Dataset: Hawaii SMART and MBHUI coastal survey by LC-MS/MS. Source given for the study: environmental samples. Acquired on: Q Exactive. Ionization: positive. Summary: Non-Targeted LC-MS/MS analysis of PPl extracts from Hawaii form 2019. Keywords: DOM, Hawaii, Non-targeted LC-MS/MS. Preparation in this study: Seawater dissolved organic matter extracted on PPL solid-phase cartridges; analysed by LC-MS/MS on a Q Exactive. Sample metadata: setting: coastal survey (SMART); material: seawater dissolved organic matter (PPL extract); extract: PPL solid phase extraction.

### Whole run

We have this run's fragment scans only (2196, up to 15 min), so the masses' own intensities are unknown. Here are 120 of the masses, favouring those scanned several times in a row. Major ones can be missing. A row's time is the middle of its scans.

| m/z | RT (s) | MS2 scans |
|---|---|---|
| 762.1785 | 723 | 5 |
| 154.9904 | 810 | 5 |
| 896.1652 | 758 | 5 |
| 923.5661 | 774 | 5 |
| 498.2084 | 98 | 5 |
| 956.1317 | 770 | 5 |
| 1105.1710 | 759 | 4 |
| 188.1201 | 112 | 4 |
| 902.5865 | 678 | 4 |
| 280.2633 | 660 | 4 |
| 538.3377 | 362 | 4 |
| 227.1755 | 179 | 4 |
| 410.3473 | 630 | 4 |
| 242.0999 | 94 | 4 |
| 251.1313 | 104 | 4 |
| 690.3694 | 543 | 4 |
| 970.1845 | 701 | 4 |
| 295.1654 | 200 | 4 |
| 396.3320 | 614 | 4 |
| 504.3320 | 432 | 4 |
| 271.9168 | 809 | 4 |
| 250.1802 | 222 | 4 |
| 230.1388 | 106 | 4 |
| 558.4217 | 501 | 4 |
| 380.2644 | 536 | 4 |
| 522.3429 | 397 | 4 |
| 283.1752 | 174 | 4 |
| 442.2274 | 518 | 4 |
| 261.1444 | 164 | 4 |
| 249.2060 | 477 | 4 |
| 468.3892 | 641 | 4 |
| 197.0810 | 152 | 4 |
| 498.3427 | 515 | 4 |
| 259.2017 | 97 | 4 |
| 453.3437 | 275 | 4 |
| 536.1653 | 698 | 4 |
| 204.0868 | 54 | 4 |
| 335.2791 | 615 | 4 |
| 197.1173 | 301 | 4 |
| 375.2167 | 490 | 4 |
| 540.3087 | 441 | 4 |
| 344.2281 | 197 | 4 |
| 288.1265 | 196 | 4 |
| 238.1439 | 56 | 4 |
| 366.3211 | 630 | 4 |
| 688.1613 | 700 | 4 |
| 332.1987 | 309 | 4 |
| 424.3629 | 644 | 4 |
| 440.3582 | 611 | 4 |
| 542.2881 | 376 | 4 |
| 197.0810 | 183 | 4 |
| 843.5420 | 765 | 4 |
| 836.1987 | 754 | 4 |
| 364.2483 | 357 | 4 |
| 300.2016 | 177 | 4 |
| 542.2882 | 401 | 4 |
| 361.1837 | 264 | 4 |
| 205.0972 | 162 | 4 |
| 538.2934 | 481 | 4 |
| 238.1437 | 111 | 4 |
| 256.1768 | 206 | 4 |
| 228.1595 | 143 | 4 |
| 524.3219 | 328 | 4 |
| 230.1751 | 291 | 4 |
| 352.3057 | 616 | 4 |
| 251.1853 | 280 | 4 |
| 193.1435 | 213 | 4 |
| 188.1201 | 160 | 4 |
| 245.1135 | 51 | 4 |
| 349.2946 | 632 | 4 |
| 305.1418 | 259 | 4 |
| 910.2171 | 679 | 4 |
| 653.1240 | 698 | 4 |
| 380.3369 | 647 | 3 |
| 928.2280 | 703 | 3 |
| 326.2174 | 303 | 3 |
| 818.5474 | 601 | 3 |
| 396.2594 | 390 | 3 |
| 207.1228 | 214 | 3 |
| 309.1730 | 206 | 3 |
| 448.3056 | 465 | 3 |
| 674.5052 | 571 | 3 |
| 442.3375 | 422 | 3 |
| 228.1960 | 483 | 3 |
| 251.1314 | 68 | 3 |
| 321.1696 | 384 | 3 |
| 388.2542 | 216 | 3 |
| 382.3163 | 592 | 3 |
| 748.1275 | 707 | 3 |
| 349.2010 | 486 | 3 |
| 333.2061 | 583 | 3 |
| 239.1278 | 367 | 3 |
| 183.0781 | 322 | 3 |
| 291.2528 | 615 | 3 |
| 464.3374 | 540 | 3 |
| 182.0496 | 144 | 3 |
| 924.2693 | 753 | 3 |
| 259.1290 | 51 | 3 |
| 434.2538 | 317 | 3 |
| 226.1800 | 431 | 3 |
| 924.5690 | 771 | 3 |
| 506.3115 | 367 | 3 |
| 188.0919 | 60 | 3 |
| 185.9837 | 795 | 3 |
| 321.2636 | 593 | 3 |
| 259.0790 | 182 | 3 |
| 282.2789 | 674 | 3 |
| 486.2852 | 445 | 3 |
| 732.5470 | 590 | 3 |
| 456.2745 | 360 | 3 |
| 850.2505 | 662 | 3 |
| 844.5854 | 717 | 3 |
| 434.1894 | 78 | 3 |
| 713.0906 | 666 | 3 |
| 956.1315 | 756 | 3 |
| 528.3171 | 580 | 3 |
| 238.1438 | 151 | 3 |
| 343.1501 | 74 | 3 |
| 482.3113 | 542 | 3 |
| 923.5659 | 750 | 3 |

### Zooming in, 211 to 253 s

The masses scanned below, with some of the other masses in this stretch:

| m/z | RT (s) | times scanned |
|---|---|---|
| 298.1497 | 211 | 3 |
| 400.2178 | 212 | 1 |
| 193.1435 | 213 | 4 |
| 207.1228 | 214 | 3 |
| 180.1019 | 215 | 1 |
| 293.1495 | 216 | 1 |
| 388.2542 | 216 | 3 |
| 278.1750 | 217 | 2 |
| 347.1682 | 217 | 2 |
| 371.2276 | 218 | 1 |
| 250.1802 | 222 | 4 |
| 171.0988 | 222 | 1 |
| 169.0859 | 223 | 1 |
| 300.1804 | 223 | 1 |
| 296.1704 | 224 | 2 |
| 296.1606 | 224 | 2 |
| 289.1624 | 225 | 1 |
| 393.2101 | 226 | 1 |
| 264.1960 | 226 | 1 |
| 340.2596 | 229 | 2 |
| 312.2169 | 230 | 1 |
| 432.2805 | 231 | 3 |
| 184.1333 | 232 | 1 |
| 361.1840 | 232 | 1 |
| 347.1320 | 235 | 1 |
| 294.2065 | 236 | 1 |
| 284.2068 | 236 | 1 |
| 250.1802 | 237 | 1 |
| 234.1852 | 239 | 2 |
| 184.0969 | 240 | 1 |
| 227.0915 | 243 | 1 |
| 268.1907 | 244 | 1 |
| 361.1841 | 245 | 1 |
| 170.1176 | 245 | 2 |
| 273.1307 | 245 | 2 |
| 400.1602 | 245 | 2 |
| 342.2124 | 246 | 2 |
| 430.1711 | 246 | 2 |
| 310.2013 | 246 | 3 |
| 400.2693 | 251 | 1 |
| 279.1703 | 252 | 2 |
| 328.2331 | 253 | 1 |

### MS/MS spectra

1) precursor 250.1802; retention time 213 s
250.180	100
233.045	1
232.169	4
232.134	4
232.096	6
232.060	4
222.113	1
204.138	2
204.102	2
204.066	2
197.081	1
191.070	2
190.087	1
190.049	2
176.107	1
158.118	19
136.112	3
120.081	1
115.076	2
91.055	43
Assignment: Ion C15H24NO2+, likely [M]+ of C15H24NO2; structure open. Estimated probability 0.84.
Ranked candidates: C[N+](C)(CCCCCC(=O)O)Cc1ccccc1 as [M]+ (in silico), p=0.21; 8-(benzylamino)octanoic acid, O=C(O)CCCCCCCNCc1ccccc1 as [M+H]+, p=0.03; none of these, p=0.76
Assigned peaks: 91.055 = C7H7+; 136.112 = C9H14N+; 158.118 = C8H16NO2+ (C7H8 lost); 204.138 = C13H18NO+ (C2H6O lost); 232.169 = C15H22NO+ (H2O lost); 250.180 = precursor

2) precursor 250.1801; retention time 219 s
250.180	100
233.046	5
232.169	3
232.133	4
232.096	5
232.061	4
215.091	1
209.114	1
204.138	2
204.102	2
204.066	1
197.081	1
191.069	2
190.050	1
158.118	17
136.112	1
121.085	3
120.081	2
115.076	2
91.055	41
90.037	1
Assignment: Ion formula C15H24NO2+; adduct and structure open. Estimated probability 0.99.
Ranked candidates for C15H23NO2 [M+H]+: 8-(benzylamino)octanoic acid, O=C(O)CCCCCCCNCc1ccccc1, p=0.27; 6-(1-phenylpropan-2-ylamino)hexanoic acid, CC(Cc1ccccc1)NCCCCCC(=O)O, p=0.10; none of these, p=0.63
Assigned peaks: 91.055 = C7H7+; 120.081 = C8H10N+; 158.118 = C8H16NO2+ (C7H8 lost); 204.138 = C13H18NO+ (C2H6O lost); 232.169 = C15H22NO+ (H2O lost); 250.180 = precursor

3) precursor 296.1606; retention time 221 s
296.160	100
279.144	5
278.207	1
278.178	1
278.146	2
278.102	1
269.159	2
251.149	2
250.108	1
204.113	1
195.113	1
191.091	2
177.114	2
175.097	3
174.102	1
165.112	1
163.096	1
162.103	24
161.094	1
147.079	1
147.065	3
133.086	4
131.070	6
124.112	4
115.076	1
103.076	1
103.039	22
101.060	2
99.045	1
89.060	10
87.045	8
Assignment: Ion C14H22N3O4+; neutral C14H21N3O4, RDBE 6; structure open.
Assigned peaks: 87.045 = C4H7O2+; 101.060 = C5H9O2+; 103.039 = C4H7O3+; 103.076 = C5H11O2+; 124.112 = C8H14N+; 131.070 = C6H11O3+; 147.065 = C6H11O4+; 162.103 = C9H12N3+; 163.096 = C7H15O4+; 165.112 = C7H17O4+; 175.097 = C8H15O4+; 296.160 = precursor

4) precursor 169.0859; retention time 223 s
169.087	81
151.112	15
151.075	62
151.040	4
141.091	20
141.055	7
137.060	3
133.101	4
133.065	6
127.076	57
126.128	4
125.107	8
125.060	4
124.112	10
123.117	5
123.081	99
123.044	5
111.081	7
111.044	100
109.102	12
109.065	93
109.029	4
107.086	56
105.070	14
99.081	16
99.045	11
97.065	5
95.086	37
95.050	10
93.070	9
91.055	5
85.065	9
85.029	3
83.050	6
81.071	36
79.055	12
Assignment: Ion formula C9H13O3+; adduct and structure open. Estimated probability 1.00.
Ranked candidates for C9H12O3 [M+H]+: 3-methyl-2-(3-oxobutyl)-2H-furan-5-one, CC(=O)CCC1OC(=O)C=C1C, p=0.18; Epoxyoxophorone, CC1(C)CC(=O)C2OC2(C)C1=O, p=0.04; 2-(3-oxobutyl)cyclopentane-1,3-dione, CC(=O)CCC1C(=O)CCC1=O, p=0.03; CC(=O)CCC1=C(C)COC1=O (in silico), p=0.03; none of these, p=0.72
Assigned peaks: 79.055 = C6H7+ (C3H6O3 lost); 81.071 = C6H9+ (C3H4O3 lost); 83.050 = C5H7O+ (C4H6O2 lost); 85.065 = C5H9O+ (C4H4O2 lost); 91.055 = C7H7+ (C2H6O3 lost); 93.070 = C7H9+ (C2H4O3 lost); 95.050 = C6H7O+ (C3H6O2 lost); 95.086 = C7H11+ (C2H2O3 lost); 97.065 = C6H9O+ (C3H4O2 lost); 99.045 = C5H7O2+ (C4H6O lost); 99.081 = C6H11O+ (C3H2O2 lost); 105.070 = C8H9+ (CH2O2 + H2O lost); 107.086 = C8H11+ (CH2O3 lost); 109.065 = C7H9O+ (C2H4O2 lost); 111.044 = C6H7O2+ (C3H6O lost); 111.081 = C7H11O+ (C2H2O2 lost); 123.044 = C7H7O2+ (C2H6O lost); 123.081 = C8H11O+ (CH2O2 lost); 127.076 = C7H11O2+ (C2H2O lost); 133.065 = C9H9O+ (2 H2O lost); 141.055 = C7H9O3+ (C2H4 lost); 141.091 = C8H13O2+ (CO lost); 151.075 = C9H11O2+ (H2O lost); 169.087 = precursor

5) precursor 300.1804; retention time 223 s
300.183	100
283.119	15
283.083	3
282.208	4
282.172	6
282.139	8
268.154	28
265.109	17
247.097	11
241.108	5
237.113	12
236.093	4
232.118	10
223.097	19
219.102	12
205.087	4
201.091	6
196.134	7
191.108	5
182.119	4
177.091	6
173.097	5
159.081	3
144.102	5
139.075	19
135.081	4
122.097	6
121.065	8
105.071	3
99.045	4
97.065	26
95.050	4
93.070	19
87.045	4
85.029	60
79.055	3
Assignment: Level 3: CAR 8:2;O | C15H25NO5 | [M+H]+. The places of the oxygens and of any double bond are not determined.
Assigned peaks: 79.055 = C6H7+; 85.029 = C4H5O2+; 87.045 = C4H7O2+; 93.070 = C7H9+; 95.050 = C6H7O+; 97.065 = C6H9O+; 99.045 = C5H7O2+; 105.071 = C8H9+; 121.065 = C8H9O+; 122.097 = C8H12N+; 135.081 = C9H11O+; 139.075 = C8H11O2+; 144.102 = C7H14NO2+; 159.081 = C11H11O+; 173.097 = C12H13O+; 182.119 = C10H16NO2+; 191.108 = C12H15O2+; 196.134 = C11H18NO2+; 201.091 = C13H13O2+; 205.087 = C12H13O3+; 219.102 = C13H15O3+; 223.097 = C12H15O4+; 232.118 = C10H18NO5+ (C5H8 lost); 237.113 = C13H17O4+; 241.108 = C12H17O5+ (C3H9N lost); 268.154 = C14H22NO4+ (CH4O lost); 300.183 = precursor

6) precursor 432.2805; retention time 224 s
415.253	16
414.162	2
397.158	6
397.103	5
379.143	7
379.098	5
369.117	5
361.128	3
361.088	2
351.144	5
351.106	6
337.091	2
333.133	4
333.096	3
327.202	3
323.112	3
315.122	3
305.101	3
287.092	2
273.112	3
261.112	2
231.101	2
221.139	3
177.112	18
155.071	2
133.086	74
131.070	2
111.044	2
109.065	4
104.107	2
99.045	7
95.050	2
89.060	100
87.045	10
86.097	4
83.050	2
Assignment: [M+NH4]+ of C18H38O10; probably Nonaethylene glycol, OCCOCCOCCOCCOCCOCCOCCOCCOCCO or a near isomer. Estimated probability 0.84. Likely class: Organooxygen compounds.
Ranked candidates for C18H38O10 [M+NH4]+: Nonaethylene glycol, OCCOCCOCCOCCOCCOCCOCCOCCOCCO, p=0.38; none of these, p=0.62
Assigned peaks: 87.045 = C4H7O2+; 89.060 = C4H9O2+; 99.045 = C5H7O2+; 133.086 = C6H13O3+; 177.112 = C8H17O4+; 415.253 = C18H39O10+ (NH3 lost)

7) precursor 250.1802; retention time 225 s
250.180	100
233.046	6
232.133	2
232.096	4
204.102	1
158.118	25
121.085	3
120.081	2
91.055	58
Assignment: Ion C15H24NO2+, likely [M]+ of C15H24NO2; structure open. Estimated probability 0.89.
Ranked candidates: C[N+](C)(CCCCCC(=O)O)Cc1ccccc1 as [M]+ (in silico), p=0.21; 8-(benzylamino)octanoic acid, O=C(O)CCCCCCCNCc1ccccc1 as [M+H]+, p=0.03; none of these, p=0.76
Assigned peaks: 91.055 = C7H7+; 158.118 = C8H16NO2+ (C7H8 lost); 250.180 = precursor

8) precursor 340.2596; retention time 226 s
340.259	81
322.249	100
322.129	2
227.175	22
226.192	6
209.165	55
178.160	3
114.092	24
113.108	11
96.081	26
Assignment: Likely O=C1CCCCCNC(=O)CCCCCNC(=O)CCCCCN1 (C18H33N3O3, [M+H]+). Estimated probability 0.75. Likely class: Lactams.
Ranked candidates for C18H33N3O3 [M+H]+: O=C1CCCCCNC(=O)CCCCCNC(=O)CCCCCN1, p=0.75; none of these, p=0.25
Assigned peaks: 96.081 = C6H10N+; 113.108 = C6H13N2+; 114.092 = C6H12NO+; 209.165 = C12H21N2O+; 226.192 = C12H24N3O+; 227.175 = C12H23N2O2+; 322.249 = C18H32N3O2+ (H2O lost); 340.259 = precursor

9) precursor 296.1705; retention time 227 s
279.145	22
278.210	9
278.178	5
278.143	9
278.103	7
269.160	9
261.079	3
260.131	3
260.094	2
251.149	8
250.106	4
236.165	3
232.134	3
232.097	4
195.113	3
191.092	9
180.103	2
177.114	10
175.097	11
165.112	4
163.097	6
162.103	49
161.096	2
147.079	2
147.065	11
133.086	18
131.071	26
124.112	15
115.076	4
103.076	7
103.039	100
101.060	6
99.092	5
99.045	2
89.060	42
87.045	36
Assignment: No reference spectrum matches. Formula: undetermined. Neutral losses: NH3 to 279.145. By mass alone: 163.097 C7H15O4+, 162.103 C9H12N3+, 147.065 C6H11O4+, 133.086 C6H13O3+, 131.071 C6H11O3+, 103.076 C5H11O2+, 103.039 C4H7O3+, 101.060 C5H9O2+, 99.092 C5H11N2+, 89.060 C4H9O2+, 87.045 C4H7O2+. Often a marker: 133.086 (polyethylene glycol unit), 89.060 (polyethylene glycol unit); isomers are possible.

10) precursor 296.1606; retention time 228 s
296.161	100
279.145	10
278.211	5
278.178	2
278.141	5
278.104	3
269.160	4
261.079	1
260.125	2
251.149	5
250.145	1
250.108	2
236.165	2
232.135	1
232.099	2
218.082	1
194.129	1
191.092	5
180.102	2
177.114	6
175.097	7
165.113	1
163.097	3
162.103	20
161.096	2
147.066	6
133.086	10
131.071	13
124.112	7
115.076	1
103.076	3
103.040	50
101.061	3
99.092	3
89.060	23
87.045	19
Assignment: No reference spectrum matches. Tentative formulas, best first: C14H22N3O4+, score 0.44. By mass alone: 162.103 C9H12N3+, 147.066 C6H11O4+, 133.086 C6H13O3+, 131.071 C6H11O3+, 124.112 C8H14N+, 103.076 C5H11O2+, 103.040 C4H7O3+, 99.092 C5H11N2+, 89.060 C4H9O2+, 87.045 C4H7O2+. Often a marker: 133.086 (polyethylene glycol unit), 89.060 (polyethylene glycol unit); isomers are possible.

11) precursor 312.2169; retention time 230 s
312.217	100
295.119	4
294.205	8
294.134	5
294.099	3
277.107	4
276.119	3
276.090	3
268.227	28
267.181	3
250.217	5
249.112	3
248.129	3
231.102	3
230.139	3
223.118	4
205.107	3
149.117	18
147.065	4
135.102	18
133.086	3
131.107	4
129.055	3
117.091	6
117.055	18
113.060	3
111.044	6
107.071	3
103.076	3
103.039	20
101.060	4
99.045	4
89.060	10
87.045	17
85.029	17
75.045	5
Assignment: Best ion formula, uncertain: C17H30NO4+. Estimated probability 0.90.
Assigned peaks: 75.045 = C3H7O2+; 85.029 = C4H5O2+; 87.045 = C4H7O2+; 99.045 = C5H7O2+; 101.060 = C5H9O2+; 103.039 = C4H7O3+; 103.076 = C5H11O2+; 107.071 = C4H11O3+; 111.044 = C6H7O2+; 113.060 = C6H9O2+; 117.055 = C5H9O3+; 117.091 = C6H13O2+; 129.055 = C6H9O3+; 131.107 = C7H15O2+; 135.102 = C6H15O3+; 147.065 = C6H11O4+; 149.117 = C7H17O3+; 230.139 = C11H20NO4+ (C6H10 lost); 250.217 = C16H28NO+ (CH2O3 lost); 268.227 = C16H30NO2+ (CO2 lost); 312.217 = precursor

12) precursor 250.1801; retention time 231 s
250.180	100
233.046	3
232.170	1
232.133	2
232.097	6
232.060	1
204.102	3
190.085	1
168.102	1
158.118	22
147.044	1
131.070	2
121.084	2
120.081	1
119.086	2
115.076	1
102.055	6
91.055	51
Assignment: Ion C15H24NO2+, likely [M]+ of C15H24NO2; structure open. Estimated probability 0.87.
Ranked candidates: C[N+](C)(CCCCCC(=O)O)Cc1ccccc1 as [M]+ (in silico), p=0.21; 8-(benzylamino)octanoic acid, O=C(O)CCCCCCCNCc1ccccc1 as [M+H]+, p=0.03; none of these, p=0.76
Assigned peaks: 91.055 = C7H7+; 102.055 = C4H8NO2+; 158.118 = C8H16NO2+ (C7H8 lost); 250.180 = precursor

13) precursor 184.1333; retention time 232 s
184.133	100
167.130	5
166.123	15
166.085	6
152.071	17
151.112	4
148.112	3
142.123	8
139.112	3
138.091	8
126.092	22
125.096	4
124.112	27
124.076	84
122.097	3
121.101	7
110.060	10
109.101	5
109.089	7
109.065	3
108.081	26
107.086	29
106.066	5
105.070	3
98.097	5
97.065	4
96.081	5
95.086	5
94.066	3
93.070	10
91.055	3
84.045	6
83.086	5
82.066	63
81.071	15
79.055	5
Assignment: Ion formula C10H18NO2+; adduct and structure open. Estimated probability 1.00.
Assigned peaks: 79.055 = C6H7+; 81.071 = C6H9+; 82.066 = C5H8N+; 83.086 = C6H11+; 84.045 = C4H6NO+; 91.055 = C7H7+; 93.070 = C7H9+ (C3H9NO2 lost); 95.086 = C7H11+ (C3H7NO2 lost); 96.081 = C6H10N+ (C4H8O2 lost); 97.065 = C6H9O+ (C4H9NO lost); 98.097 = C6H12N+ (C4H6O2 lost); 106.066 = C7H8N+; 107.086 = C8H11+ (C2H7NO2 lost); 108.081 = C7H10N+ (C3H8O2 lost); 109.101 = C8H13+ (C2H5NO2 lost); 110.060 = C6H8NO+ (C4H10O lost); 121.101 = C9H13+ (CH5NO2 lost); 124.076 = C7H10NO+ (C3H8O lost); 124.112 = C8H14N+ (C2H4O2 lost); 125.096 = C8H13O+ (C2H5NO lost); 126.092 = C7H12NO+ (C3H6O lost); 138.091 = C8H12NO+ (C2H6O lost); 142.123 = C8H16NO+ (C2H2O lost); 166.123 = C10H16NO+ (H2O lost); 184.133 = precursor

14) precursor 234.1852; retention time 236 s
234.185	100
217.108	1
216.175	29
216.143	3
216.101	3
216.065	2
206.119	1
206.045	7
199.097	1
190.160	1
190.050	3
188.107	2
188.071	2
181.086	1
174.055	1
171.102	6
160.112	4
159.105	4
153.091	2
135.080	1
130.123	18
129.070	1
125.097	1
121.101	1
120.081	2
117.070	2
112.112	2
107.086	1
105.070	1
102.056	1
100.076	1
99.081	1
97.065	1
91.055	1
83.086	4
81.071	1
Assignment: Ion C15H24NO+, likely [M+H]+ of C15H23NO; structure open. Estimated probability 0.85.
Assigned peaks: 83.086 = C6H11+; 91.055 = C7H7+; 112.112 = C7H14N+; 117.070 = C9H9+; 120.081 = C8H10N+; 130.123 = C7H16NO+; 159.105 = C11H13N+•; 160.112 = C11H14N+ (C4H10O lost); 216.175 = C15H22N+ (H2O lost); 234.185 = precursor

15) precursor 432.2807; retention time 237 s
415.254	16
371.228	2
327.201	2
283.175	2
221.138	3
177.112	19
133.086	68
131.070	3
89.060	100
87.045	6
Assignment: Likely Nonaethylene glycol, OCCOCCOCCOCCOCCOCCOCCOCCOCCO (C18H38O10, [M+NH4]+). Estimated probability 0.88. Likely class: Organooxygen compounds.
Ranked candidates for C18H38O10 [M+NH4]+: Nonaethylene glycol, OCCOCCOCCOCCOCCOCCOCCOCCOCCO, p=0.88; none of these, p=0.12
Assigned peaks: 87.045 = C4H7O2+; 89.060 = C4H9O2+ (*CCOCCO); 133.086 = C6H13O3+ (*CCOCCOCCO); 177.112 = C8H17O4+ (*CCOCCOCCOCCO); 415.254 = C18H39O10+ (NH3 lost)

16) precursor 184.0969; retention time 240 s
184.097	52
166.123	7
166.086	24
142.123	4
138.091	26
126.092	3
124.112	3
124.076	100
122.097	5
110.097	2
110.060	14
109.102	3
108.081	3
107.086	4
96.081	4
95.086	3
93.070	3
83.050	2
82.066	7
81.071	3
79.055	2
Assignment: Ion formula C9H14NO3+; adduct and structure open. Estimated probability 1.00.
Assigned peaks: 82.066 = C5H8N+; 110.060 = C6H8NO+ (C3H6O2 lost); 122.097 = C8H12N+ (CH2O3 lost); 124.076 = C7H10NO+ (C2H4O2 lost); 138.091 = C8H12NO+ (CH2O2 lost); 166.086 = C9H12NO2+ (H2O lost); 184.097 = precursor

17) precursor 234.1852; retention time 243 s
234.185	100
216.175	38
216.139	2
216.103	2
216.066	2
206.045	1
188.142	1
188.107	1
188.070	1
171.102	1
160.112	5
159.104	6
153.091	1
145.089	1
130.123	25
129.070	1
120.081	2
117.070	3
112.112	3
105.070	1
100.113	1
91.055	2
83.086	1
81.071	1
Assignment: Ion C15H24NO+, likely [M+H]+ of C15H23NO; structure open. Estimated probability 0.85.
Assigned peaks: 91.055 = C7H7+; 112.112 = C7H14N+; 117.070 = C9H9+; 120.081 = C8H10N+; 130.123 = C7H16NO+; 159.104 = C11H13N+•; 160.112 = C11H14N+ (C4H10O lost); 216.175 = C15H22N+ (H2O lost); 234.185 = precursor

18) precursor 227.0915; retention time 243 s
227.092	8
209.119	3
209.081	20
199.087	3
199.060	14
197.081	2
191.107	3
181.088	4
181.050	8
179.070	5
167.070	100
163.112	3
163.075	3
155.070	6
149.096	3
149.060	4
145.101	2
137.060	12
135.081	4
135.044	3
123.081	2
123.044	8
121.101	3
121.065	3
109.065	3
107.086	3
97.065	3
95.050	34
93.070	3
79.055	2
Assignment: Ion C11H15O5+, likely [M+H]+ of C11H14O5; structure open. Estimated probability 0.84.
Assigned peaks: 95.050 = C6H7O+; 123.044 = C7H7O2+; 135.081 = C9H11O+ (C2H4O4 lost); 137.060 = C8H9O2+ (C3H6O3 lost); 149.060 = C9H9O2+ (C2H6O3 lost); 155.070 = C8H11O3+ (C3H4O2 lost); 167.070 = C9H11O3+ (C2H4O2 lost); 179.070 = C10H11O3+ (CH4O2 lost); 181.050 = C9H9O4+ (C2H6O lost); 199.060 = C9H11O5+ (C2H4 lost); 209.081 = C11H13O4+ (H2O lost); 227.092 = precursor

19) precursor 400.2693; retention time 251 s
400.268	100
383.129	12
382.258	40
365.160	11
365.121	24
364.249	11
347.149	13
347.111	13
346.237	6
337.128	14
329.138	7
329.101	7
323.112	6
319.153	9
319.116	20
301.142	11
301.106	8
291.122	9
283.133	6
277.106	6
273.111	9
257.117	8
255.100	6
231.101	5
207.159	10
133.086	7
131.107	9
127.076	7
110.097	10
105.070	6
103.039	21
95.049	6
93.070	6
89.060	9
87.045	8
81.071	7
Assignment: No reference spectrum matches. Formula: undetermined. Neutral losses: 2 H2O to 364.249, 3 H2O to 346.237. By mass alone: 133.086 C6H13O3+, 131.107 C7H15O2+, 127.076 C7H11O2+, 110.097 C7H12N+, 105.070 C8H9+, 103.039 C4H7O3+, 95.049 C6H7O+, 93.070 C7H9+, 89.060 C4H9O2+, 87.045 C4H7O2+. Often a marker: 133.086 (polyethylene glycol unit), 89.060 (polyethylene glycol unit); isomers are possible.

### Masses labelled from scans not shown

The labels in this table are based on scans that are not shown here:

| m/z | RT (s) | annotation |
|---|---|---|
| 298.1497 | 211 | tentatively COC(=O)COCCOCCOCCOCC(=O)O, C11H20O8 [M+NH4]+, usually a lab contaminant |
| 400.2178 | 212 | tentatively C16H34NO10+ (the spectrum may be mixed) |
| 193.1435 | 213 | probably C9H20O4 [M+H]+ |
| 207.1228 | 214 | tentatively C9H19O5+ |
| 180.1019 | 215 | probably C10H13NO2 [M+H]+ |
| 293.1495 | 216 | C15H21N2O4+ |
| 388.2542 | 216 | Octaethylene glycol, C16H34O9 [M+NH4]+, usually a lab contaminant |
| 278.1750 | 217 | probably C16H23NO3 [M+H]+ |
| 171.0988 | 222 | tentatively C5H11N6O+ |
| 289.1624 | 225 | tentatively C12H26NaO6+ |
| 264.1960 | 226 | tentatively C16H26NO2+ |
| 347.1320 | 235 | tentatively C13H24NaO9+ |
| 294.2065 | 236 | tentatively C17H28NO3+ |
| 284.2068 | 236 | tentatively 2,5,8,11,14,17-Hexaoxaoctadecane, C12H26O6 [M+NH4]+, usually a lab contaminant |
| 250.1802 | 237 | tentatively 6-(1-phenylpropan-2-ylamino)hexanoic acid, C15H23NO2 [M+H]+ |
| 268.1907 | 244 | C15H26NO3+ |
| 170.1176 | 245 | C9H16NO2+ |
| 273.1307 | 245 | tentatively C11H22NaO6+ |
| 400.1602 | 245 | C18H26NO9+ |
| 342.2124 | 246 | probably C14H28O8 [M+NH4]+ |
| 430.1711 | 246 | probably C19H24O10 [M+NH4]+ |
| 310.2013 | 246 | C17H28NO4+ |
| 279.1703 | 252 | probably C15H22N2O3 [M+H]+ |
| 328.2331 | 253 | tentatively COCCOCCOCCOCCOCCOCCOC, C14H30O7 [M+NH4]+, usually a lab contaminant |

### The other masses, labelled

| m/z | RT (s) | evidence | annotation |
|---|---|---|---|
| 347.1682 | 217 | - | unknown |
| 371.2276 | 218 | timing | probably [M+H]+ of the molecule that gives 388.2542 (Octaethylene glycol), usually a lab contaminant |
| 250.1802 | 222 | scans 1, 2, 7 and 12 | probably C15H24NO2 [M]+ |
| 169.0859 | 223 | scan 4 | C9H13O3+ |
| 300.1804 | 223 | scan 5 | CAR 8:2;O, C15H25NO5 [M+H]+ |
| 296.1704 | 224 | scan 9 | unknown |
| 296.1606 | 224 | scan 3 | C14H22N3O4+ |
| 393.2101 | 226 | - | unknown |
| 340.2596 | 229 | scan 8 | likely O=C1CCCCCNC(=O)CCCCCNC(=O)CCCCCN1, C18H33N3O3 [M+H]+, usually a lab contaminant |
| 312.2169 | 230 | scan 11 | tentatively C17H30NO4+ |
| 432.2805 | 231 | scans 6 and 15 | likely Nonaethylene glycol or an isomer, C18H38O10 [M+NH4]+, usually a lab contaminant |
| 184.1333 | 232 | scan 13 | C10H18NO2+ |
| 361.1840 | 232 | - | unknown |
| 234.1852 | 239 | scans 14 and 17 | probably C15H23NO [M+H]+ |
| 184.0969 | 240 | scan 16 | C9H14NO3+ |
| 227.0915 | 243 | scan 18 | probably C11H14O5 [M+H]+ |
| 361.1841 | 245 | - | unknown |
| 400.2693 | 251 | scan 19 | unknown |

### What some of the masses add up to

- At 216 s, 2 masses probably come from one molecule, Octaethylene glycol (C16H34O9), usually a lab contaminant: 388.2542 [M+NH4]+ and 371.2276 [M+H]+.